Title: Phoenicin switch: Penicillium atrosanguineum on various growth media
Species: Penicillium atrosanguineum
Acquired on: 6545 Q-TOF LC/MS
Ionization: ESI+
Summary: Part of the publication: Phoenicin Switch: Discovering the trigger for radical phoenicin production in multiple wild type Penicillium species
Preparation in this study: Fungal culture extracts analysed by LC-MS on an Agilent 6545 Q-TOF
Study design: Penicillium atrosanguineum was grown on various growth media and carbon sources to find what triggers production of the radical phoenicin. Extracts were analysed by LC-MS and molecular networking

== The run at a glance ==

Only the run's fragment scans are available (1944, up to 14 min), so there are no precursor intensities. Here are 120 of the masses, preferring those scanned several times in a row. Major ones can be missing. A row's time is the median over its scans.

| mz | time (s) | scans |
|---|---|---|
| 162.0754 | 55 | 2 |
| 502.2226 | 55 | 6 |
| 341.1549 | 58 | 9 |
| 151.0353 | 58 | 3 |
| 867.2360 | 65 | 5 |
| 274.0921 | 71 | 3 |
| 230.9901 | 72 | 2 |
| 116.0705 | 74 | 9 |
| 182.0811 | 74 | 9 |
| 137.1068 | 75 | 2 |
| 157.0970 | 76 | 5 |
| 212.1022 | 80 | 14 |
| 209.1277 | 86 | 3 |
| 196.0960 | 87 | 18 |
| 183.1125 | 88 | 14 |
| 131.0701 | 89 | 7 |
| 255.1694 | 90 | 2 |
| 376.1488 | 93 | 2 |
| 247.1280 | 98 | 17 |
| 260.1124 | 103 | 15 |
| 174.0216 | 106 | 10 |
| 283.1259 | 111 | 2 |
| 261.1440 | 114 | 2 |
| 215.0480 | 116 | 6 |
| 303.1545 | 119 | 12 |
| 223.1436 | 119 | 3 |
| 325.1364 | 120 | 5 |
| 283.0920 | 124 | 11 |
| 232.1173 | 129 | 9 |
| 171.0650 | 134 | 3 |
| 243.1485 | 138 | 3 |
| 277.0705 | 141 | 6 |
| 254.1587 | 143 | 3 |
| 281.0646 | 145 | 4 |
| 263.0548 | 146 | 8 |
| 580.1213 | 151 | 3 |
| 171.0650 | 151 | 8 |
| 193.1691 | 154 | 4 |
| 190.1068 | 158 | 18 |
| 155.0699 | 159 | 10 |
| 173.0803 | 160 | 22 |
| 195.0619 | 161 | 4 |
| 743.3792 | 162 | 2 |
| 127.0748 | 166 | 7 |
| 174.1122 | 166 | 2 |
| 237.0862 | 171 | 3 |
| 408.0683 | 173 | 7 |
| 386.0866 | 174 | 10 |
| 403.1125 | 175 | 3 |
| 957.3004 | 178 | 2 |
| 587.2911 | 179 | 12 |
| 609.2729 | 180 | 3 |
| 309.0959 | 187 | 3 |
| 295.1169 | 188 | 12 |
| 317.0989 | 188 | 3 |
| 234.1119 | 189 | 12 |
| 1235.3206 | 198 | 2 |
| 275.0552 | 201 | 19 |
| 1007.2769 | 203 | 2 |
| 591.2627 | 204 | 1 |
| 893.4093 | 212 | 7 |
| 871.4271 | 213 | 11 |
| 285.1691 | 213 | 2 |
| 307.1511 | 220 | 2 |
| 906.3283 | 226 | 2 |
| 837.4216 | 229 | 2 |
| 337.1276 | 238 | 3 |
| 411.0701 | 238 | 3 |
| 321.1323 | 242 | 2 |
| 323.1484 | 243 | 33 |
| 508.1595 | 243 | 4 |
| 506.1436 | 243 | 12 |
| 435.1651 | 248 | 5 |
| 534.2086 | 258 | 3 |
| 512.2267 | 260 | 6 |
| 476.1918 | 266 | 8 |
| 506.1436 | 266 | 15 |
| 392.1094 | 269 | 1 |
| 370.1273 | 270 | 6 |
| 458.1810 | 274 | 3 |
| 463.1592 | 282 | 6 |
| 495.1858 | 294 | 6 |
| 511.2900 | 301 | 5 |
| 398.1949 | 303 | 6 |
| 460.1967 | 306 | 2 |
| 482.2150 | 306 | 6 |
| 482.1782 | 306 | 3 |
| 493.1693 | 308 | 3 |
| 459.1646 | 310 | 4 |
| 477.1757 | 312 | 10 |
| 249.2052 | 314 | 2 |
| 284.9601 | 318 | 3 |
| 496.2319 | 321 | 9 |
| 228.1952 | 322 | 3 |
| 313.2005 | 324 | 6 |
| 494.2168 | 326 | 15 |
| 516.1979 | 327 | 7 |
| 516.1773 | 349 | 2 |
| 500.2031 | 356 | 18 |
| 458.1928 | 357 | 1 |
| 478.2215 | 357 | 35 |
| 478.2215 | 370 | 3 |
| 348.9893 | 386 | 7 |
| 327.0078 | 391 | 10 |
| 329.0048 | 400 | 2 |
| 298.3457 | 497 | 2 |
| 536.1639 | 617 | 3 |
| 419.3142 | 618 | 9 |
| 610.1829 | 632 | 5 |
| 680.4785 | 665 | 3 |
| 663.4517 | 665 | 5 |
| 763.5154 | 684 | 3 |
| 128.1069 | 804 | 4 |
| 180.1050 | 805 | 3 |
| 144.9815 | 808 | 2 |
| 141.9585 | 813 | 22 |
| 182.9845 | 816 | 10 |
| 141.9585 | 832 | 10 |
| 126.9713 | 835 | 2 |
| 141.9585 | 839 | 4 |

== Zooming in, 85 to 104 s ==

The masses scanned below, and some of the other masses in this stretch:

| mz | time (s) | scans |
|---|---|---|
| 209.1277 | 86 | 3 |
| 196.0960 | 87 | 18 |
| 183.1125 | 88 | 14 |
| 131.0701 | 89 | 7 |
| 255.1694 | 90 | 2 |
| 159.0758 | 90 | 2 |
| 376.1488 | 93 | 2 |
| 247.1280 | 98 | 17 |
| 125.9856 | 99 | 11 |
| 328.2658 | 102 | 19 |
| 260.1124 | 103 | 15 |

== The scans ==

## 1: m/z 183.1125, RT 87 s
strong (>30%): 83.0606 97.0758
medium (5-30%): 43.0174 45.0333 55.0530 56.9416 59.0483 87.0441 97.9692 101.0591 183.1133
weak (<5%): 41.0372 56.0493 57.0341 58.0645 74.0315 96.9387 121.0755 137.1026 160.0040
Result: Tentative composition C9H15N2O2+. Estimated probability 0.83.
Fragment ions:
183.1133 C9H15N2O2+ precursor
101.0591 C5H9O2+ (C4H6N2 lost)
97.0758 C5H9N2+ (C4H6O2 lost)
87.0441 C4H7O2+ (C5H8N2 lost)
83.0606 C4H7N2+
59.0483 C3H7O+
58.0645 C3H8N+
45.0333 C2H5O+
43.0174 C2H3O+

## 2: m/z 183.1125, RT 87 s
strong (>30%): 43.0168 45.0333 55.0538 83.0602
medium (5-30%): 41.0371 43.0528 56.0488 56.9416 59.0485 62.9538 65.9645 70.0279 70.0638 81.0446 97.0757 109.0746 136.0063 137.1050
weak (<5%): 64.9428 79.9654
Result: Tentative composition C9H15N2O2+. Estimated probability 0.58.
Ranked candidates:
9% C[n+]1ccn(CCCCC(=O)O)c1 as [M]+ (in silico)
5% 4-(2,3-dimethylimidazol-3-ium-1-yl)butanoate, Cc1n(CCCC(=O)[O-])cc[n+]1C as [M]+
86% not listed
Fragment ions:
97.0757 C5H9N2+ (C4H6O2 lost)
83.0602 C4H7N2+
81.0446 C4H5N2+
70.0279 C3H4NO+
59.0485 C3H7O+
56.0488 C3H6N+
55.0538 C4H7+
45.0333 C2H5O+
43.0168 C2H3O+

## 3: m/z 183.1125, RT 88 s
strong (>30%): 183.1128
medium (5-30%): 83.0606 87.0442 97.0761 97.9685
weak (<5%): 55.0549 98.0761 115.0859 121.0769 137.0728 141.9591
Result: Tentative composition C9H15N2O2+. Estimated probability 0.66.
Ranked candidates for C9H14N2O2 [M+H]+:
13% 4-(4,5-dimethylimidazol-1-yl)butanoic acid, Cc1ncn(CCCC(=O)O)c1C
87% not listed
Fragment ions:
183.1128 C9H15N2O2+ precursor
115.0859 C5H11N2O+ (C4H4O lost)
97.0761 C5H9N2+ (C4H6O2 lost)
87.0442 C4H7O2+ (C5H8N2 lost)
83.0606 C4H7N2+
55.0549 C4H7+

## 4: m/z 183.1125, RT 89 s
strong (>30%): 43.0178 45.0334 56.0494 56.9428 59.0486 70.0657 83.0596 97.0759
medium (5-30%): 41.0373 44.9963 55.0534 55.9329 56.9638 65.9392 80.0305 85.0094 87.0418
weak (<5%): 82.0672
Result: Tentative composition C9H15N2O2+. Estimated probability 0.58.
Ranked candidates:
9% C[n+]1ccn(CCCCC(=O)O)c1 as [M]+ (in silico)
5% 4-(2,3-dimethylimidazol-3-ium-1-yl)butanoate, Cc1n(CCCC(=O)[O-])cc[n+]1C as [M]+
86% not listed
Fragment ions:
97.0759 C5H9N2+ (C4H6O2 lost)
83.0596 C4H7N2+
70.0657 C4H8N+
59.0486 C3H7O+
56.0494 C3H6N+
55.0534 C4H7+
45.0334 C2H5O+
44.9963 CHO2+
43.0178 C2H3O+

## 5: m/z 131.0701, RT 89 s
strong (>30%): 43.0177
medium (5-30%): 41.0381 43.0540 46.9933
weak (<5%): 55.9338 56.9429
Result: [M+H]+ of C6H10O3, probably Mevalolactone, CC1(O)CCOC(=O)C1. Estimated probability 0.75.
Ranked candidates for C6H10O3 [M+H]+:
75% Mevalolactone, CC1(O)CCOC(=O)C1
6% 3-oxobutan-2-yl acetate, CC(=O)OC(C)C(C)=O
5% 3-Oxohexanoic acid, CCCC(=O)CC(=O)O
14% not listed
Fragment ions:
43.0540 C3H7+ (C3H4O3 lost)
43.0177 C2H3O+ (C4H8O2 lost)
41.0381 C3H5+ (C3H6O3 lost)

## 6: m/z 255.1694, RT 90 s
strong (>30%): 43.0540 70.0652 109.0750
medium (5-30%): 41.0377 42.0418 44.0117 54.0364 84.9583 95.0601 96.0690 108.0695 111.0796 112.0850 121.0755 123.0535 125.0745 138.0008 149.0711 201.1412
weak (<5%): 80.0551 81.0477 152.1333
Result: Tentative composition C13H23N2O3+. Estimated probability 0.65.
Fragment ions:
121.0755 C7H9N2+
109.0750 C6H9N2+
95.0601 C5H7N2+
70.0652 C4H8N+
43.0540 C3H7+
41.0377 C3H5+

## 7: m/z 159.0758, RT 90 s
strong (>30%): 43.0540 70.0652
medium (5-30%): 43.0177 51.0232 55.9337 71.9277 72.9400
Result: Ion C6H11N2O3+, likely [M+H]+ of C6H10N2O3; structure open. Estimated probability 0.89.
Fragment ions:
70.0652 C4H8N+ (C2H3NO3 lost)
51.0232 C4H3+
43.0540 C3H7+
43.0177 C2H3O+

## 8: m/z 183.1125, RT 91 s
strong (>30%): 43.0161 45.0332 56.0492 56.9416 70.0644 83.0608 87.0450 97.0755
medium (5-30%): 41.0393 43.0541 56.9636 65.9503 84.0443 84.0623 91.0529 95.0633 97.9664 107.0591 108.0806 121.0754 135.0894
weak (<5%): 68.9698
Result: Tentative composition C9H15N2O2+. Estimated probability 0.58.
Ranked candidates:
9% C[n+]1ccn(CCCCC(=O)O)c1 as [M]+ (in silico)
5% 4-(2,3-dimethylimidazol-3-ium-1-yl)butanoate, Cc1n(CCCC(=O)[O-])cc[n+]1C as [M]+
86% not listed
Fragment ions:
121.0754 C7H9N2+ (C2H6O2 lost)
108.0806 C7H10N+ (C2H5NO2 lost)
107.0591 C6H7N2+ (C3H8O2 lost)
97.0755 C5H9N2+ (C4H6O2 lost)
84.0443 C4H6NO+ (C5H9NO lost)
83.0608 C4H7N2+
70.0644 C4H8N+
56.0492 C3H6N+
45.0332 C2H5O+
43.0541 C3H7+
41.0393 C3H5+

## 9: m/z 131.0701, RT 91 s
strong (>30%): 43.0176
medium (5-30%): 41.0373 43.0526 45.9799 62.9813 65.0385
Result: [M+H]+ of C6H10O3, probably Mevalolactone, CC1(O)CCOC(=O)C1. Estimated probability 0.74. Class: Lactones.
Ranked candidates for C6H10O3 [M+H]+:
74% Mevalolactone, CC1(O)CCOC(=O)C1
6% 3-oxobutan-2-yl acetate, CC(=O)OC(C)C(C)=O
5% 3-Oxohexanoic acid, CCCC(=O)CC(=O)O
15% not listed
Fragment ions:
65.0385 C5H5+
43.0176 C2H3O+ (C4H8O2 lost)

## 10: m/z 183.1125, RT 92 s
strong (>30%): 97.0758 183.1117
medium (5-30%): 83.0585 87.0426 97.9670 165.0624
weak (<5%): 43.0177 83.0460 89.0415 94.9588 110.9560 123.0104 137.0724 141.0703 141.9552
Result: The ion is C9H15N2O2+. This scan alone may not settle the call. Estimated probability 0.95.
Fragment ions:
183.1117 C9H15N2O2+ precursor
97.0758 C5H9N2+ (C4H6O2 lost)
43.0177 C2H3O+

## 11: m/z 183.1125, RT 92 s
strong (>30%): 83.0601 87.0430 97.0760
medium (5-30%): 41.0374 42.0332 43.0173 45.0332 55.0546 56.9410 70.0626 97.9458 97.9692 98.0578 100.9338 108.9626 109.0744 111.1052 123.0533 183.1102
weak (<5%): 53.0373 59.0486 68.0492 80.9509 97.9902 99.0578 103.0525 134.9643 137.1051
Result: Tentative composition C9H15N2O2+. Estimated probability 0.83.
Fragment ions:
183.1102 C9H15N2O2+ precursor
97.0760 C5H9N2+ (C4H6O2 lost)
87.0430 C4H7O2+ (C5H8N2 lost)
83.0601 C4H7N2+
68.0492 C4H6N+
55.0546 C4H7+
45.0332 C2H5O+
43.0173 C2H3O+
42.0332 C2H4N+

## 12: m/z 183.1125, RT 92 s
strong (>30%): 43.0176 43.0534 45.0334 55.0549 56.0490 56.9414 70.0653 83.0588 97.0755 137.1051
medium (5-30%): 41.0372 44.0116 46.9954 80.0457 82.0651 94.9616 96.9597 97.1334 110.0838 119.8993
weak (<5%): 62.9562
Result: The ion is C9H15N2O2+. This scan alone may not settle the call. Estimated probability 0.95.
Fragment ions:
97.0755 C5H9N2+ (C4H6O2 lost)
82.0651 C5H8N+
70.0653 C4H8N+
56.0490 C3H6N+
55.0549 C4H7+
45.0334 C2H5O+
43.0534 C3H7+
43.0176 C2H3O+

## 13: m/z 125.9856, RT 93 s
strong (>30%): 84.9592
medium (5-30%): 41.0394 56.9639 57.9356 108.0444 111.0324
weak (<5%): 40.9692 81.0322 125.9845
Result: Reads as calcium adduct ion (CaC3H4NO2+). Estimated probability 0.65.

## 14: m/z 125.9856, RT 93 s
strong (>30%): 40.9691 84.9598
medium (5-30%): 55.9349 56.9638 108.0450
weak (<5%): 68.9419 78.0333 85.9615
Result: Likely inorganic or metal-containing ion. Estimated probability 0.80.

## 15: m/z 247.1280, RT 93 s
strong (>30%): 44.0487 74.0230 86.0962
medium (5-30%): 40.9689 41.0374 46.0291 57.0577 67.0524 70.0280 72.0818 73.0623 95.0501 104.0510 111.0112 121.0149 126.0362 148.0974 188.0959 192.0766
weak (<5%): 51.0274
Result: Tentative composition C10H19N2O5+. This scan alone may not settle the call. Estimated probability 0.73.
Ranked candidates for C10H18N2O5 [M+H]+:
6% Ile-Asp, CCC(C)C(N)C(=O)NC(CC(=O)O)C(=O)O
4% beta-Asp-Ile, CCC(C)C(NC(=O)CC(N)C(=O)O)C(=O)O
90% not listed
Fragment ions:
86.0962 C5H12N+
74.0230 C2H4NO2+
70.0280 C3H4NO+
46.0291 CH4NO+
44.0487 C2H6N+

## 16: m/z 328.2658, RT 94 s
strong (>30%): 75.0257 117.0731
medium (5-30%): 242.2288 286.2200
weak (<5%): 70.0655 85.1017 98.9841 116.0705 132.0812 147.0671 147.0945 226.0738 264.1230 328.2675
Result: Formula candidates: C19H38NOS+, score 0.20. Losses from the precursor: C3H6 to 286.2200.

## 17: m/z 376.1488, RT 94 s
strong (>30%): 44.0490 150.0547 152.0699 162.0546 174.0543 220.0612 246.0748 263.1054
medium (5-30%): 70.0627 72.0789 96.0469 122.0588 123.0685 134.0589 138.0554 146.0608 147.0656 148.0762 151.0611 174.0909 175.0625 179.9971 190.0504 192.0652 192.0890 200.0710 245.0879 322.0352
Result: Small ions: 152.0699 C8H10NO2+, 147.0656 C7H7N4+, 44.0490 C2H6N+.

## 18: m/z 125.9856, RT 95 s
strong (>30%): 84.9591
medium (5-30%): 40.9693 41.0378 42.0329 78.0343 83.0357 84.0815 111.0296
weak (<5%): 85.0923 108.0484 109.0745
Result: Likely inorganic or metal-containing ion. This scan alone may not settle the call. Estimated probability 0.78.

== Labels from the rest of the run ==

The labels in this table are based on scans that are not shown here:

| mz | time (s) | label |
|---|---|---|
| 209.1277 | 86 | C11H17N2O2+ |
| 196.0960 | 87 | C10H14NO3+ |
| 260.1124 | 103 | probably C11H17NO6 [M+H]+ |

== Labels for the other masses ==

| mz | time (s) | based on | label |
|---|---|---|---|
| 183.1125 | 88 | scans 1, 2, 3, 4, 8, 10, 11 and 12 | tentatively C9H15N2O2+ |
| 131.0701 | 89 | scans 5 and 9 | likely Mevalolactone, C6H10O3 [M+H]+ |
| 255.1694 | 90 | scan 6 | tentatively C13H23N2O3+ |
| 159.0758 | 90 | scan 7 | probably C6H10N2O3 [M+H]+ |
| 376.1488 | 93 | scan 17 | unlabelled |
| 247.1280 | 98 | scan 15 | tentatively C10H19N2O5+ |
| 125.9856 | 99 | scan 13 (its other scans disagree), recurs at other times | probably a calcium adduct ion (perhaps background, or a peak's tail) |
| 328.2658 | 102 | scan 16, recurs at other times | unlabelled (perhaps background, or a peak's tail) |